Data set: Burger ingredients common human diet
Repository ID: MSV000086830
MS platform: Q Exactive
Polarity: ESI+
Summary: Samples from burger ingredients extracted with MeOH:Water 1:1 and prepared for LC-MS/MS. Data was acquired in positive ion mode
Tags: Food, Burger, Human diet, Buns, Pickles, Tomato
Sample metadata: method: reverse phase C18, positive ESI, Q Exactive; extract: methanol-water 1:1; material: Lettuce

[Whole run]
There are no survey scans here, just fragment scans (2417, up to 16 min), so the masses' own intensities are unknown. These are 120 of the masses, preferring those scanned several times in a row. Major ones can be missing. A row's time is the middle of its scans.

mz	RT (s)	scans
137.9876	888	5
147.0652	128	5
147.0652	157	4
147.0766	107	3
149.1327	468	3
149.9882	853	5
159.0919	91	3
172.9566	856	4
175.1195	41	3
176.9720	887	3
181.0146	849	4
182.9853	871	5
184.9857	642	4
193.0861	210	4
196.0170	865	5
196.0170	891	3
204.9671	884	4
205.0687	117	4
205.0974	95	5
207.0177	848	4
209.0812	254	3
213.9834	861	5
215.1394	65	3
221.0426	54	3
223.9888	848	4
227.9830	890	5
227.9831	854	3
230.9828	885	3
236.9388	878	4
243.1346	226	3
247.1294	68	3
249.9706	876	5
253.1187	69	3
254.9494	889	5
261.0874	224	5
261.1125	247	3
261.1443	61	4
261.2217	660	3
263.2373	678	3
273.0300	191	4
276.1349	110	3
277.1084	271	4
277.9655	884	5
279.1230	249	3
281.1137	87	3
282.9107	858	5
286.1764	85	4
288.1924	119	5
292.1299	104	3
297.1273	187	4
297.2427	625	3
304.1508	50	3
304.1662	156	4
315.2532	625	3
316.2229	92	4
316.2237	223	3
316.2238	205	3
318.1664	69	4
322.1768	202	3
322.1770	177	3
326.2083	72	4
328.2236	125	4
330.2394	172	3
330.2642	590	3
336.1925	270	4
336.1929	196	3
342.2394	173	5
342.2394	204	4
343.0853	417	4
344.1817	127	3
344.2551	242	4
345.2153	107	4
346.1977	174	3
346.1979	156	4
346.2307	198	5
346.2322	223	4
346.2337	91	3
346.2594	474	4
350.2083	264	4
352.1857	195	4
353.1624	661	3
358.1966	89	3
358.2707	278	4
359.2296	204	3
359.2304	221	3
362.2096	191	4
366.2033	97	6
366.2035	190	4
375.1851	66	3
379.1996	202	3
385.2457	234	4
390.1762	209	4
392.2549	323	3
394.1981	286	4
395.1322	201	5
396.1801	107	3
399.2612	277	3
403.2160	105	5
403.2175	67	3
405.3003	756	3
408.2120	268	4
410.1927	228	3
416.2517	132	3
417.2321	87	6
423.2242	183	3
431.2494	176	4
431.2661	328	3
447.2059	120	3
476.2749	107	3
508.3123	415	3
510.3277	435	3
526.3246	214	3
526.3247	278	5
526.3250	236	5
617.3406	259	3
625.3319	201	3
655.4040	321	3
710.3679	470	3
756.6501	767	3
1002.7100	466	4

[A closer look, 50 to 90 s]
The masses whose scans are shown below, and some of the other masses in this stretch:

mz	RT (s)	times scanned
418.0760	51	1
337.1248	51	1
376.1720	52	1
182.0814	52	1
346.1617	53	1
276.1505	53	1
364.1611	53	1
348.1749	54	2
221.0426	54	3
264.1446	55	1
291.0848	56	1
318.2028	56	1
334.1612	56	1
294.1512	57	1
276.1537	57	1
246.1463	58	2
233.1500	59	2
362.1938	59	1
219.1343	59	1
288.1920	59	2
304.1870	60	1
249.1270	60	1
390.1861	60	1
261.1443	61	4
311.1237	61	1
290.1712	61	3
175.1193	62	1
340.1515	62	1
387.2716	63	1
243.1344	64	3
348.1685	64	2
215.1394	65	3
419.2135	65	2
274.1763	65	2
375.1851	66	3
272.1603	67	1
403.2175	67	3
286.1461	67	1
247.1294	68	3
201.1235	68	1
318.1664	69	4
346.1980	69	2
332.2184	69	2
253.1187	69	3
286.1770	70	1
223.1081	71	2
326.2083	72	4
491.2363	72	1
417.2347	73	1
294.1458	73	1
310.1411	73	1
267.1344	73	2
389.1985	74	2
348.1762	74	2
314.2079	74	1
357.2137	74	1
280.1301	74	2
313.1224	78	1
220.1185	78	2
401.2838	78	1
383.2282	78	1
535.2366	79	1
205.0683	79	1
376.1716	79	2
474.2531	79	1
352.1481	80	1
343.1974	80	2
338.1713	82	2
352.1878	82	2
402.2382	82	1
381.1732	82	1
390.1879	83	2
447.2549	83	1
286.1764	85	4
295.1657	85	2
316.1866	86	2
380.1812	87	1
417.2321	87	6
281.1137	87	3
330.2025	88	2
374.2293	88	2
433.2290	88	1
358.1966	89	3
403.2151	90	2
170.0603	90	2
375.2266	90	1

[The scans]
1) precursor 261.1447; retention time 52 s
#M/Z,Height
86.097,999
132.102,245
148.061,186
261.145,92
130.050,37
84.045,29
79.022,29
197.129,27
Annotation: [M+H]+ of C11H20N2O5; probably Leu-Glu, CC(C)CC(N)C(=O)NC(CCC(=O)O)C(=O)O or a near isomer. (p = 0.86).
Fragment ions:
86.097 C5H12N+
132.102 C6H14NO2+
148.061 C5H10NO4+
261.145 C11H21N2O5+ (precursor)

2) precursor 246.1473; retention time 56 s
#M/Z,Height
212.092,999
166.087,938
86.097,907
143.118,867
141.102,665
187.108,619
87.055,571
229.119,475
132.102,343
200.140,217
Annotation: Low-mass fragments fit 132.102 C6H14NO2+, 86.097 C5H12N+. Often a marker: 86.097 (leucine or isoleucine immonium); isomers are possible.

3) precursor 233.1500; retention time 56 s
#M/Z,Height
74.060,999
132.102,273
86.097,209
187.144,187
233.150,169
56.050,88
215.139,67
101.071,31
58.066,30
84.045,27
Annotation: C10H21N2O4+; most likely C10H20N2O4 as [M+H]+. No structure assigned. (p = 0.99).
Fragment ions:
56.050 C3H6N+
74.060 C3H8NO+
86.097 C5H12N+
132.102 C6H14NO2+
187.144 C9H19N2O2+
215.139 C10H19N2O3+
233.150 C10H21N2O4+ (precursor)

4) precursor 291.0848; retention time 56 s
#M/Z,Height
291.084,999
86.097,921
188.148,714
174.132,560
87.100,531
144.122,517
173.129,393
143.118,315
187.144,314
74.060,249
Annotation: Low-mass fragments fit 143.118 C7H15N2O+, 86.097 C5H12N+, 74.060 C3H8NO+. Often a marker: 86.097 (leucine or isoleucine immonium); isomers are possible.

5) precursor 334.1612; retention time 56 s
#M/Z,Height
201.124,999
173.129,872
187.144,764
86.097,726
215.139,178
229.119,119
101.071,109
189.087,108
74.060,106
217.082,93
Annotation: C13H24N3O7+; most likely C13H23N3O7 as [M+H]+. No structure assigned. (p = 0.97).
Ranked candidates for C13H23N3O7 [M+H]+:
11% Ser-Leu-Asp, CC(C)CC(NC(=O)C(N)CO)C(=O)NC(CC(=O)O)C(=O)O
3% Ser-Ile-Asp, CCC(C)C(NC(=O)C(N)CO)C(=O)NC(CC(=O)O)C(=O)O
86% not listed
Fragment ions:
74.060 C3H8NO+
86.097 C5H12N+
101.071 C4H9N2O+
173.129 C8H17N2O2+
187.144 C9H19N2O2+
189.087 C7H13N2O4+
201.124 C9H17N2O3+
215.139 C10H19N2O3+
217.082 C8H13N2O5+
229.119 C10H17N2O4+

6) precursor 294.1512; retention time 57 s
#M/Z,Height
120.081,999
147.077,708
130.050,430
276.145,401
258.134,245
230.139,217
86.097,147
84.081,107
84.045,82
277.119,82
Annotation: Low-mass fragments fit 120.081 C8H10N+, 86.097 C5H12N+, 84.081 C5H10N+, 84.045 C4H6NO+. Often a marker: 120.081 (phenylalanine immonium); isomers are possible.

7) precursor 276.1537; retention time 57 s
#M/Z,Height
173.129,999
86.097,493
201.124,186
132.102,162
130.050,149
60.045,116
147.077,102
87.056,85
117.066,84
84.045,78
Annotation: Low-mass fragments fit 173.129 C8H17N2O2+, 147.077 C5H11N2O3+, 132.102 C6H14NO2+, 130.050 C5H8NO3+, 117.066 C4H9N2O2+, 87.056 C3H7N2O+, 86.097 C5H12N+, 60.045 C2H6NO+. Often a marker: 86.097 (leucine or isoleucine immonium); isomers are possible.

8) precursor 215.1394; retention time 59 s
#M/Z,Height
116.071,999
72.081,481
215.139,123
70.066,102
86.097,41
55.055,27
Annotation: [M+H]+ of Valylproline (C10H18N2O3); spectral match. CC(C)C(N)C(=O)N1CCCC1C(=O)O.
Fragment ions:
55.055 C4H7+
70.066 C4H8N+ pyrrolinium (proline/pyrrolidine immonium)
72.081 C4H10N+ valine immonium
86.097 C5H12N+
116.071 C5H10NO2+
215.139 C10H19N2O3+ (precursor)

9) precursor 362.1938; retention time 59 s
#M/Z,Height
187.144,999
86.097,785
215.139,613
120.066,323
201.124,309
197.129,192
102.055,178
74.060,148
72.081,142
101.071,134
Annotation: C15H28N3O7+; most likely C15H27N3O7 as [M+H]+. No structure assigned. (p = 0.98).
Ranked candidates for C15H27N3O7 [M+H]+:
12% Leu-Thr-Glu, CC(C)CC(N)C(=O)NC(C(=O)NC(CCC(=O)O)C(=O)O)C(C)O
9% Ile-Thr-Glu, CCC(C)C(N)C(=O)NC(C(=O)NC(CCC(=O)O)C(=O)O)C(C)O
79% not listed
Fragment ions:
72.081 C4H10N+
74.060 C3H8NO+
86.097 C5H12N+
101.071 C4H9N2O+
102.055 C4H8NO2+
120.066 C4H10NO3+
187.144 C9H19N2O2+
197.129 C10H17N2O2+
201.124 C9H17N2O3+
215.139 C10H19N2O3+

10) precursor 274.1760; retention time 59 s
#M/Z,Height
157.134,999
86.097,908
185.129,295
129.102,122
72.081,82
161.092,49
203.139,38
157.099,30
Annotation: C12H24N3O4+; most likely C12H23N3O4 as [M+H]+. No structure assigned. (p = 0.98).
Ranked candidates for C12H23N3O4 [M+H]+:
15% Ile-Ala-Ala, CCC(C)C(N)C(=O)NC(C)C(=O)NC(C)C(=O)O
11% Leu-Ala-Ala, CC(C)CC(N)C(=O)NC(C)C(=O)NC(C)C(=O)O
74% not listed
Fragment ions:
72.081 C4H10N+
86.097 C5H12N+
129.102 C6H13N2O+
157.134 C8H17N2O+
161.092 C6H13N2O3+
185.129 C9H17N2O2+

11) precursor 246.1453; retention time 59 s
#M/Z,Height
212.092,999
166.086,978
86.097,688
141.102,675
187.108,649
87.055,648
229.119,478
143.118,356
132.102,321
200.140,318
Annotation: C10H20N3O4+; most likely C10H19N3O4 as [M+H]+. No structure assigned. (p = 0.99).
Ranked candidates for C10H19N3O4 [M+H]+:
18% Asparaginyl-Isoleucine, CCC(C)C(NC(=O)C(N)CC(N)=O)C(=O)O
4% Asn-Leu, CC(C)CC(NC(=O)C(N)CC(N)=O)C(=O)O
78% not listed
Fragment ions:
86.097 C5H12N+
87.055 C3H7N2O+
132.102 C6H14NO2+
141.102 C7H13N2O+
143.118 C7H15N2O+
166.086 C9H12NO2+
187.108 C8H15N2O3+
200.140 C9H18N3O2+
229.119 C10H17N2O4+

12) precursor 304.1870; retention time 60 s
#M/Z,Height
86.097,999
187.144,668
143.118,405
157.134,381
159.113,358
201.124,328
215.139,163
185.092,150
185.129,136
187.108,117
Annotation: C13H26N3O5+; most likely C13H25N3O5 as [M+H]+. No structure assigned. (p = 0.95).
Ranked candidates for C13H25N3O5 [M+H]+:
11% Leu-Ala-Thr, CC(C)CC(N)C(=O)NC(C)C(=O)NC(C(=O)O)C(C)O
89% not listed
Fragment ions:
86.097 C5H12N+
143.118 C7H15N2O+
157.134 C8H17N2O+
159.113 C7H15N2O2+
185.092 C8H13N2O3+
185.129 C9H17N2O2+
187.108 C8H15N2O3+
187.144 C9H19N2O2+
201.124 C9H17N2O3+
215.139 C10H19N2O3+

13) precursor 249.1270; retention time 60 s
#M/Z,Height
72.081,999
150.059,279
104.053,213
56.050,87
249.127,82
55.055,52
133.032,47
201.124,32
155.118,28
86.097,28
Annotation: C10H20N2O3S, [M+H]+, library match (level 2). SMILES CSCCC(NC(=O)C(N)C(C)C)C(=O)O.
Fragment ions:
55.055 C4H7+
56.050 C3H6N+
72.081 C4H10N+ valine immonium
86.097 C5H12N+
104.053 C4H10NS+
133.032 C5H9O2S+
150.059 C5H12NO2S+
155.118 C8H15N2O+
201.124 C9H17N2O3+
249.127 C10H21N2O3S+ (precursor)

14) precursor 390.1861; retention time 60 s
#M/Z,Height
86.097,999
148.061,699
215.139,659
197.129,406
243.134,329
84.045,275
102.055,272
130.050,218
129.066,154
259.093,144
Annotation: [M+H]+ of C16H27N3O8; a weak lead is Glu-Leu-Glu, CC(C)CC(NC(=O)C(N)CCC(=O)O)C(=O)NC(CCC(=O)O)C(=O)O or something close to it. (p = 0.62).
Fragment ions:
84.045 C4H6NO+
86.097 C5H12N+
102.055 C4H8NO2+
129.066 C5H9N2O2+
130.050 C5H8NO3+
148.061 C5H10NO4+
197.129 C10H17N2O2+
215.139 C10H19N2O3+
243.134 C11H19N2O4+
259.093 C10H15N2O6+

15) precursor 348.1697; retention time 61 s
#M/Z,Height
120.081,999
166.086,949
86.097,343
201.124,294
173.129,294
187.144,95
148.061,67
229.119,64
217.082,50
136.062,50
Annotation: Low-mass fragments fit 173.129 C8H17N2O2+, 148.061 C5H10NO4+, 136.062 C5H6N5+, 120.081 C8H10N+, 86.097 C5H12N+. Often a marker: 120.081 (phenylalanine immonium), 86.097 (leucine or isoleucine immonium); isomers are possible.

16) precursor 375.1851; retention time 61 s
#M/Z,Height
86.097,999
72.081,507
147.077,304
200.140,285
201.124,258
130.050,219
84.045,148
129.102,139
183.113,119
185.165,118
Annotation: Ranked ion formulas (unconfirmed): C13H28N4NaO7+, score 0.08. Low-mass fragments fit 147.077 C5H11N2O3+, 130.050 C5H8NO3+, 129.102 C6H13N2O+, 86.097 C5H12N+, 84.045 C4H6NO+, 72.081 C4H10N+. Often a marker: 86.097 (leucine or isoleucine immonium); isomers are possible.

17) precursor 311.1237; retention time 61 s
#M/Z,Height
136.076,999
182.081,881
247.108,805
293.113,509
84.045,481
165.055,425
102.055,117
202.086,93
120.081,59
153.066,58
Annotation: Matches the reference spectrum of alpha-Glutamyl-Tyrosine. Formula C14H18N2O6, ion [M+H]+, structure NC(CCC(=O)O)C(O)=NC(Cc1ccc(O)cc1)C(=O)O.
Fragment ions:
84.045 C4H6NO+
102.055 C4H8NO2+
136.076 C8H10NO+ tyrosine immonium
153.066 C7H9N2O2+
165.055 C9H9O3+
182.081 C9H12NO3+
202.086 C12H12NO2+
247.108 C13H15N2O3+
293.113 C14H17N2O5+

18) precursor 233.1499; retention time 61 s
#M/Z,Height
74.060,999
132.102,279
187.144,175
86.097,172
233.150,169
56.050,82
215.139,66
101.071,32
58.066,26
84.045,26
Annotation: C10H21N2O4+; most likely C10H20N2O4 as [M+H]+. No structure assigned. (p = 0.99). Class: Carboxylic acids and derivatives.
Fragment ions:
56.050 C3H6N+
74.060 C3H8NO+
86.097 C5H12N+
132.102 C6H14NO2+
187.144 C9H19N2O2+
215.139 C10H19N2O3+
233.150 C10H21N2O4+ (precursor)

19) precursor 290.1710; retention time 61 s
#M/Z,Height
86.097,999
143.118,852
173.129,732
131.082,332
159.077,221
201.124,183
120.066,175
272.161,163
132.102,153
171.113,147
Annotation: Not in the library, but it fragments like Ser-Ile (CCC(C)C(NC(=O)C(N)CO)C(=O)O) offset by +71.0371 = +C3H5NO. (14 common, 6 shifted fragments) Likely C12H23N3O5, observed as [M+H]+. The link is tentative.
Fragment ions:
86.097 C5H12N+
120.066 C4H10NO3+
131.082 C5H11N2O2+
132.102 C6H14NO2+
143.118 C7H15N2O+
159.077 C6H11N2O3+
171.113 C8H15N2O2+
173.129 C8H17N2O2+
201.124 C9H17N2O3+
272.161 C12H22N3O4+

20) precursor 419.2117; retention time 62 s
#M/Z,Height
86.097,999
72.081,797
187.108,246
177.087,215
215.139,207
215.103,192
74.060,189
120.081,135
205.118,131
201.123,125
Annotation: C17H31N4O8+; most likely C17H30N4O8 as [M+H]+. No structure assigned. (p = 0.93).
Fragment ions:
72.081 C4H10N+
74.060 C3H8NO+
86.097 C5H12N+
120.081 C8H10N+
177.087 C6H13N2O4+
187.108 C8H15N2O3+
201.123 C9H17N2O3+
205.118 C8H17N2O4+
215.103 C9H15N2O4+
215.139 C10H19N2O3+

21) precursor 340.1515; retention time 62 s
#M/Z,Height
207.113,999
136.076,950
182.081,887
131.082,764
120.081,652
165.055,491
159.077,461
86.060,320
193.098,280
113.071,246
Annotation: C15H22N3O6+; most likely C15H21N3O6 as [M+H]+. No structure assigned. (p = 0.97).
Ranked candidates for C15H21N3O6 [M+H]+:
15% Ser-Ala-Tyr, CC(NC(=O)C(N)CO)C(=O)NC(Cc1ccc(O)cc1)C(=O)O
85% not listed
Fragment ions:
86.060 C4H8NO+
113.071 C5H9N2O+
120.081 C8H10N+
131.082 C5H11N2O2+
136.076 C8H10NO+
159.077 C6H11N2O3+
165.055 C9H9O3+
182.081 C9H12NO3+
193.098 C10H13N2O2+
207.113 C11H15N2O2+

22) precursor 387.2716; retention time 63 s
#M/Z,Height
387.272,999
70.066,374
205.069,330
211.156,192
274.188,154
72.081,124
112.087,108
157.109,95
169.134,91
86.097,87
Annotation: C17H35N6O4+; most likely C17H34N6O4 as [M+H]+. No structure assigned. (p = 0.95).
Ranked candidates for C17H34N6O4 [M+H]+:
17% Arg-Val-Ile, CCC(C)C(NC(=O)C(NC(=O)C(N)CCCN=C(N)N)C(C)C)C(=O)O
9% Arg-Val-Leu, CC(C)CC(NC(=O)C(NC(=O)C(N)CCCN=C(N)N)C(C)C)C(=O)O
74% not listed
Fragment ions:
70.066 C4H8N+
72.081 C4H10N+
86.097 C5H12N+
112.087 C5H10N3+
157.109 C6H13N4O+
169.134 C9H17N2O+
211.156 C10H19N4O+
274.188 C11H24N5O3+
387.272 C17H35N6O4+ (precursor)

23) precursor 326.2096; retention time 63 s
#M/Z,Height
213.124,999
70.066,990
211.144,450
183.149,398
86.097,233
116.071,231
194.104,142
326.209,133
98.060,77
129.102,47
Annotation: [M+H]+ of C16H27N3O4; a weak lead is Ile-Pro-Pro, CCC(C)C(N)C(=O)N1CCCC1C(=O)N1CCCC1C(=O)O or something close to it. (p = 0.56).
Fragment ions:
70.066 C4H8N+
86.097 C5H12N+
98.060 C5H8NO+
116.071 C5H10NO2+
129.102 C6H13N2O+
183.149 C10H19N2O+
211.144 C11H19N2O2+
213.124 C10H17N2O3+
326.209 C16H28N3O4+ (precursor)

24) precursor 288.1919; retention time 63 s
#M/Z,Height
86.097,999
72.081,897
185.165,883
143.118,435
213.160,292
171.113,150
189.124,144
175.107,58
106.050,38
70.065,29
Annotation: C13H26N3O4+; most likely C13H25N3O4 as [M+H]+. No structure assigned. (p = 0.98).
Ranked candidates for C13H25N3O4 [M+H]+:
43% Ile-Val-Gly, CCC(C)C(N)C(=O)NC(C(=O)NCC(=O)O)C(C)C
4% Val-Ile-Gly, CCC(C)C(NC(=O)C(N)C(C)C)C(=O)NCC(=O)O
53% not listed
Fragment ions:
72.081 C4H10N+
86.097 C5H12N+
143.118 C7H15N2O+
171.113 C8H15N2O2+
185.165 C10H21N2O+
189.124 C8H17N2O3+
213.160 C11H21N2O2+

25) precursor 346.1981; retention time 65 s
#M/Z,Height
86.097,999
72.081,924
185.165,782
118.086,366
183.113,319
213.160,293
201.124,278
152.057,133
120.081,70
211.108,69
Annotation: [M+H]+ of C15H27N3O6; a weak lead is Leu-Asp-Val, CC(C)CC(N)C(=O)NC(CC(=O)O)C(=O)NC(C(=O)O)C(C)C or something close to it. (p = 0.50). Class: Polypeptides.
Fragment ions:
72.081 C4H10N+
86.097 C5H12N+
118.086 C5H12NO2+
120.081 C8H10N+
183.113 C9H15N2O2+
185.165 C10H21N2O+
201.124 C9H17N2O3+
211.108 C10H15N2O3+
213.160 C11H21N2O2+

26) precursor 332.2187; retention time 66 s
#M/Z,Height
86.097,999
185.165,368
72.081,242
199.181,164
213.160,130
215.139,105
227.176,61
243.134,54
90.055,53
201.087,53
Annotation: C15H30N3O5+; most likely C15H29N3O5 as [M+H]+. No structure assigned. (p = 0.99).
Ranked candidates for C15H29N3O5 [M+H]+:
9% Ile-Ile-Ser, CCC(C)C(N)C(=O)NC(C(=O)NC(CO)C(=O)O)C(C)CC
8% Ile-Leu-Ser, CCC(C)C(N)C(=O)NC(CC(C)C)C(=O)NC(CO)C(=O)O
7% Leu-Ile-Ser, CCC(C)C(NC(=O)C(N)CC(C)C)C(=O)NC(CO)C(=O)O
5% Leu-Leu-Ser, CC(C)CC(N)C(=O)NC(CC(C)C)C(=O)NC(CO)C(=O)O
71% not listed
Fragment ions:
72.081 C4H10N+
86.097 C5H12N+
90.055 C3H8NO2+
185.165 C10H21N2O+
199.181 C11H23N2O+
201.087 C8H13N2O4+
213.160 C11H21N2O2+
215.139 C10H19N2O3+
227.176 C12H23N2O2+
243.134 C11H19N2O4+

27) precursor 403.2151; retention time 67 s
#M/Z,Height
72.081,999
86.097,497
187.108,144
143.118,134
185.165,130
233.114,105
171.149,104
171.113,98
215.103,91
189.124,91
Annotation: Low-mass fragments fit 171.149 C9H19N2O+, 171.113 C8H15N2O2+, 143.118 C7H15N2O+, 86.097 C5H12N+, 72.081 C4H10N+. Often a marker: 86.097 (leucine or isoleucine immonium); isomers are possible.

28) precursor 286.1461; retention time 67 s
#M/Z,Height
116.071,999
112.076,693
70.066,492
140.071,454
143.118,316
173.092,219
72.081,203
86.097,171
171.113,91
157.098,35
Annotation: Low-mass fragments fit 140.071 C7H10NO2+, 116.071 C5H10NO2+, 112.076 C6H10NO+, 86.097 C5H12N+, 72.081 C4H10N+, 70.066 C4H8N+. Often a marker: 86.097 (leucine or isoleucine immonium), 70.066 (proline immonium); isomers are possible.

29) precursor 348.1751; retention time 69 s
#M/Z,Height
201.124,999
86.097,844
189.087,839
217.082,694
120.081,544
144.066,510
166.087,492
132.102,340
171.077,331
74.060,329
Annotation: Best ion formula, uncertain: C14H26N3O7+. (p = 0.60).
Fragment ions:
74.060 C3H8NO+
86.097 C5H12N+
120.081 C8H10N+
132.102 C6H14NO2+
144.066 C6H10NO3+
166.087 C9H12NO2+
171.077 C7H11N2O3+
189.087 C7H13N2O4+
201.124 C9H17N2O3+
217.082 C8H13N2O5+

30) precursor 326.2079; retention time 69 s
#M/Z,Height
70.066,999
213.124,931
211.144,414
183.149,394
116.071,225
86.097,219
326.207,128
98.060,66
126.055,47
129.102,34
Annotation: [M+H]+ of C16H27N3O4; a weak lead is Ile-Pro-Pro, CCC(C)C(N)C(=O)N1CCCC1C(=O)N1CCCC1C(=O)O or something close to it. (p = 0.57).
Fragment ions:
70.066 C4H8N+
86.097 C5H12N+
98.060 C5H8NO+
116.071 C5H10NO2+
126.055 C6H8NO2+
183.149 C10H19N2O+
211.144 C11H19N2O2+
213.124 C10H17N2O3+
326.207 C16H28N3O4+ (precursor)

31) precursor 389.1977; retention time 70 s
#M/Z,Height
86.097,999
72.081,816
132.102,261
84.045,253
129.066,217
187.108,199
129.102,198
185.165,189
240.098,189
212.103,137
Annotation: Ranked ion formulas (unconfirmed): C15H29N6O4S+, score 0.22. Low-mass fragments fit 132.102 C6H14NO2+, 129.102 C6H13N2O+, 129.066 C5H9N2O2+, 86.097 C5H12N+, 84.045 C4H6NO+, 72.081 C4H10N+. Often a marker: 86.097 (leucine or isoleucine immonium), 84.045 (glutamate or glutamine fragment); isomers are possible.

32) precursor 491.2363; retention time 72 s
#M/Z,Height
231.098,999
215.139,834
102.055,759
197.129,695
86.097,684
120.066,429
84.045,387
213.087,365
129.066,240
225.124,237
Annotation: Ranked ion formulas (unconfirmed): C20H35N4O10+, score 0.08. Low-mass fragments fit 129.066 C5H9N2O2+, 120.066 C4H10NO3+, 102.055 C4H8NO2+, 86.097 C5H12N+, 84.045 C4H6NO+. Often a marker: 86.097 (leucine or isoleucine immonium), 84.045 (glutamate or glutamine fragment); isomers are possible.

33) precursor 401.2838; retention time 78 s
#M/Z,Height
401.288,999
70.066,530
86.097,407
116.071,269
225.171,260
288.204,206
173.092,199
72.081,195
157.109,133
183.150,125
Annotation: Ranked ion formulas (unconfirmed): C21H41N2O3S+, score 0.57. Top candidate: [M+H]+ of C21H40N2O3S. Under C21H41N2O3S+: fragment formulas: 183.150 C10H19N2O+, 173.092 C7H13N2O3+, 116.071 C5H10NO2+, 86.097 C5H12N+, 72.081 C4H10N+, 70.066 C4H8N+.

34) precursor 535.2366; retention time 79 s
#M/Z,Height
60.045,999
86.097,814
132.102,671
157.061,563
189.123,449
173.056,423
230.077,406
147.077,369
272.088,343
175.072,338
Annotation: Low-mass fragments fit 173.056 C6H9N2O4+, 157.061 C6H9N2O3+, 147.077 C5H11N2O3+, 132.102 C6H14NO2+, 86.097 C5H12N+, 60.045 C2H6NO+.

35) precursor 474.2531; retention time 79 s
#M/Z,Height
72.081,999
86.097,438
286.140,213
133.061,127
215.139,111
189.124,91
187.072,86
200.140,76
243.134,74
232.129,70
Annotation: Low-mass fragments fit 86.097 C5H12N+, 72.081 C4H10N+. Often a marker: 86.097 (leucine or isoleucine immonium); isomers are possible.

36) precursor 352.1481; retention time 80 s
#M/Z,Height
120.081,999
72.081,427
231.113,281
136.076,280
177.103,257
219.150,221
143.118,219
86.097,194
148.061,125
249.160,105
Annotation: Best ion formula, uncertain: C14H23N3NaO6+. The call may need more than this one scan. (p = 0.55).
Fragment ions:
72.081 C4H10N+
86.097 C5H12N+
120.081 C8H10N+
136.076 C8H10NO+
143.118 C7H15N2O+
148.061 C5H10NO4+
177.103 C10H13N2O+
219.150 C13H19N2O+
231.113 C13H15N2O2+

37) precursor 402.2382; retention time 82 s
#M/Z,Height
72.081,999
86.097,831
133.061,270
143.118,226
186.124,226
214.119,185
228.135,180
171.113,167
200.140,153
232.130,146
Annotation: Ranked ion formulas (unconfirmed): C22H32N3O4+, score 0.09. Low-mass fragments fit 171.113 C8H15N2O2+, 143.118 C7H15N2O+, 86.097 C5H12N+, 72.081 C4H10N+. Often a marker: 86.097 (leucine or isoleucine immonium); isomers are possible.

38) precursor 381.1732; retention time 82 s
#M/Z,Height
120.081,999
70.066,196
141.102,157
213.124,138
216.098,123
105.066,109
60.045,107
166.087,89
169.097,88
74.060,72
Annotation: Low-mass fragments fit 169.097 C8H13N2O2+, 141.102 C7H13N2O+, 120.081 C8H10N+, 105.066 C3H9N2O2+, 74.060 C3H8NO+, 70.066 C4H8N+, 60.045 C2H6NO+. Often a marker: 120.081 (phenylalanine immonium), 70.066 (proline immonium); isomers are possible.

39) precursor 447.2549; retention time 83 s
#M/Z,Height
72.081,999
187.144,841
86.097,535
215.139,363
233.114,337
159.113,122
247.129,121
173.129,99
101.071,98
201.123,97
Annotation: Low-mass fragments fit 173.129 C8H17N2O2+, 159.113 C7H15N2O2+, 101.071 C4H9N2O+, 86.097 C5H12N+, 72.081 C4H10N+. Often a marker: 86.097 (leucine or isoleucine immonium); isomers are possible.

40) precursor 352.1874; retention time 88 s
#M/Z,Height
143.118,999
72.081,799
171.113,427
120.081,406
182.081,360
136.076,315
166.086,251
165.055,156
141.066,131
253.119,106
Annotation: [M+H]+ of C17H25N3O5; a weak lead is Val-Ala-Tyr, CC(NC(=O)C(N)C(C)C)C(=O)NC(Cc1ccc(O)cc1)C(=O)O or something close to it. (p = 0.52).
Ranked candidates for C17H25N3O5 [M+H]+:
36% Val-Ala-Tyr, CC(NC(=O)C(N)C(C)C)C(=O)NC(Cc1ccc(O)cc1)C(=O)O
3% Ala-Val-Tyr, CC(N)C(=O)NC(C(=O)NC(Cc1ccc(O)cc1)C(=O)O)C(C)C
61% not listed
Fragment ions:
72.081 C4H10N+
120.081 C8H10N+
136.076 C8H10NO+
141.066 C6H9N2O2+
143.118 C7H15N2O+
165.055 C9H9O3+
166.086 C9H12NO2+
171.113 C8H15N2O2+
182.081 C9H12NO3+
253.119 C12H17N2O4+

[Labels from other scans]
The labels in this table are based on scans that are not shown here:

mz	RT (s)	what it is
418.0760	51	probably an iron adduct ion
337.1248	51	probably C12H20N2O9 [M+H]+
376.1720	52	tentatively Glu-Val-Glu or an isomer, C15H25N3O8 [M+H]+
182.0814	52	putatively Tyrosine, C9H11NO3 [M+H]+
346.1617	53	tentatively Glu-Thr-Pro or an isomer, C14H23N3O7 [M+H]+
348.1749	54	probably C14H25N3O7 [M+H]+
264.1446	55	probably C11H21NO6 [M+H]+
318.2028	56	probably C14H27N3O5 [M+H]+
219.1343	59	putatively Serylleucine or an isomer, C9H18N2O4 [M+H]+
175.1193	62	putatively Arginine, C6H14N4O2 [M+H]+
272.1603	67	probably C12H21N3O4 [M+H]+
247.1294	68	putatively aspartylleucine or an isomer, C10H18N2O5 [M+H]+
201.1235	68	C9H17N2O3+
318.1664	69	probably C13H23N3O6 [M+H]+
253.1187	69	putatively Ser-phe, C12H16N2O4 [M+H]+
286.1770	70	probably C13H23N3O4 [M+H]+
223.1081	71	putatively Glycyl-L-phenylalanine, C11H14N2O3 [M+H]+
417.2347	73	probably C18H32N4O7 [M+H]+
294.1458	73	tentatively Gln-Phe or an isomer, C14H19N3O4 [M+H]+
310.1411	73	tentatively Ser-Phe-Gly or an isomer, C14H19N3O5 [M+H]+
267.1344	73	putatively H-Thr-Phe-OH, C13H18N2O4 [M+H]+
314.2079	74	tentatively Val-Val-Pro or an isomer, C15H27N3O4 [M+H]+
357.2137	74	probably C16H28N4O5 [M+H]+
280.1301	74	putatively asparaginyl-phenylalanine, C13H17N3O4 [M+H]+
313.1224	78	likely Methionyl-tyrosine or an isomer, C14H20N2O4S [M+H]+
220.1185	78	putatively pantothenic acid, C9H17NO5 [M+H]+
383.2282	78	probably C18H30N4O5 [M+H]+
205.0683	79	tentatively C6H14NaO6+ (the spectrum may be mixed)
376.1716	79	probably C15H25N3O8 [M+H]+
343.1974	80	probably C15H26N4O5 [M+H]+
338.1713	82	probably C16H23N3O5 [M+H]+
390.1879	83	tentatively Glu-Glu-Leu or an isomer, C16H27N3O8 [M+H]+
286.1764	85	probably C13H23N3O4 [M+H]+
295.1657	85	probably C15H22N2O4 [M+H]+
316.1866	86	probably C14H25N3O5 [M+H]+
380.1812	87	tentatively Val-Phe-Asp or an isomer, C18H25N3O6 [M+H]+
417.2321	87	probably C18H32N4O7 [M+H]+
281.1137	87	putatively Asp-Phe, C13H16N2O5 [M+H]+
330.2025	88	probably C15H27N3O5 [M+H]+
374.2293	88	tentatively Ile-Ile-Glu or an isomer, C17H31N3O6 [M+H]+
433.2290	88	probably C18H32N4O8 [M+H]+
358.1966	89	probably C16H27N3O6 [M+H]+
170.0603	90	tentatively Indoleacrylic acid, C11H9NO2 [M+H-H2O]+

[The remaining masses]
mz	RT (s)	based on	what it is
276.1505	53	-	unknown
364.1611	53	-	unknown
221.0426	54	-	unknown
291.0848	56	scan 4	unknown
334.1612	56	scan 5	probably C13H23N3O7 [M+H]+
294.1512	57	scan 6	unknown
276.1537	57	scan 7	unknown
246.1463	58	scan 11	probably C10H19N3O4 [M+H]+
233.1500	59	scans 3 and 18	probably C10H20N2O4 [M+H]+
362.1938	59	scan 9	probably C15H27N3O7 [M+H]+
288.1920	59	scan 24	probably C13H25N3O4 [M+H]+
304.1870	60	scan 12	probably C13H25N3O5 [M+H]+
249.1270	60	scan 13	putatively CSCCC(NC(=O)C(N)C(C)C)C(=O)O, C10H20N2O3S [M+H]+
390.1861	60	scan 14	tentatively Glu-Leu-Glu or an isomer, C16H27N3O8 [M+H]+
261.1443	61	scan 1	likely Leu-Glu or an isomer, C11H20N2O5 [M+H]+
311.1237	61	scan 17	putatively alpha-Glutamyl-Tyrosine, C14H18N2O6 [M+H]+
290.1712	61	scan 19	probably C12H23N3O5 [M+H]+
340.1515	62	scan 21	probably C15H21N3O6 [M+H]+
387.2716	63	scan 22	probably C17H34N6O4 [M+H]+
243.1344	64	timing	probably [M+H-H2O]+ of the molecule that gives 261.1443 (likely Leu-Glu or an isomer)
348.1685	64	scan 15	unknown
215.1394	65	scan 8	putatively Valylproline, C10H18N2O3 [M+H]+
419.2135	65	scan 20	probably C17H30N4O8 [M+H]+
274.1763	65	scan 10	probably C12H23N3O4 [M+H]+
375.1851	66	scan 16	unknown
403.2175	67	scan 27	unknown
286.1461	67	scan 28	unknown
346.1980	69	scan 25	tentatively Leu-Asp-Val or an isomer, C15H27N3O6 [M+H]+
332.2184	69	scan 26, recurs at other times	probably C15H29N3O5 [M+H]+ (perhaps background, or a peak's tail)
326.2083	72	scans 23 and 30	tentatively Ile-Pro-Pro or an isomer, C16H27N3O4 [M+H]+
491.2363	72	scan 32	unknown
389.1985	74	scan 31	unknown
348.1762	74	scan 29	tentatively C14H26N3O7+
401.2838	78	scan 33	unknown
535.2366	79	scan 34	unknown
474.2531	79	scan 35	unknown
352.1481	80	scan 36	tentatively C14H23N3NaO6+
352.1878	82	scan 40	tentatively Val-Ala-Tyr or an isomer, C17H25N3O5 [M+H]+
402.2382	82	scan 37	unknown
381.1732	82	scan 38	unknown
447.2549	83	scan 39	unknown
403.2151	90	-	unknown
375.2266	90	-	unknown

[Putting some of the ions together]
- At 61 s, 2 masses probably come from one molecule, likely Leu-Glu or an isomer (C11H20N2O5): 261.1443 [M+H]+ and 243.1344 [M+H-H2O]+.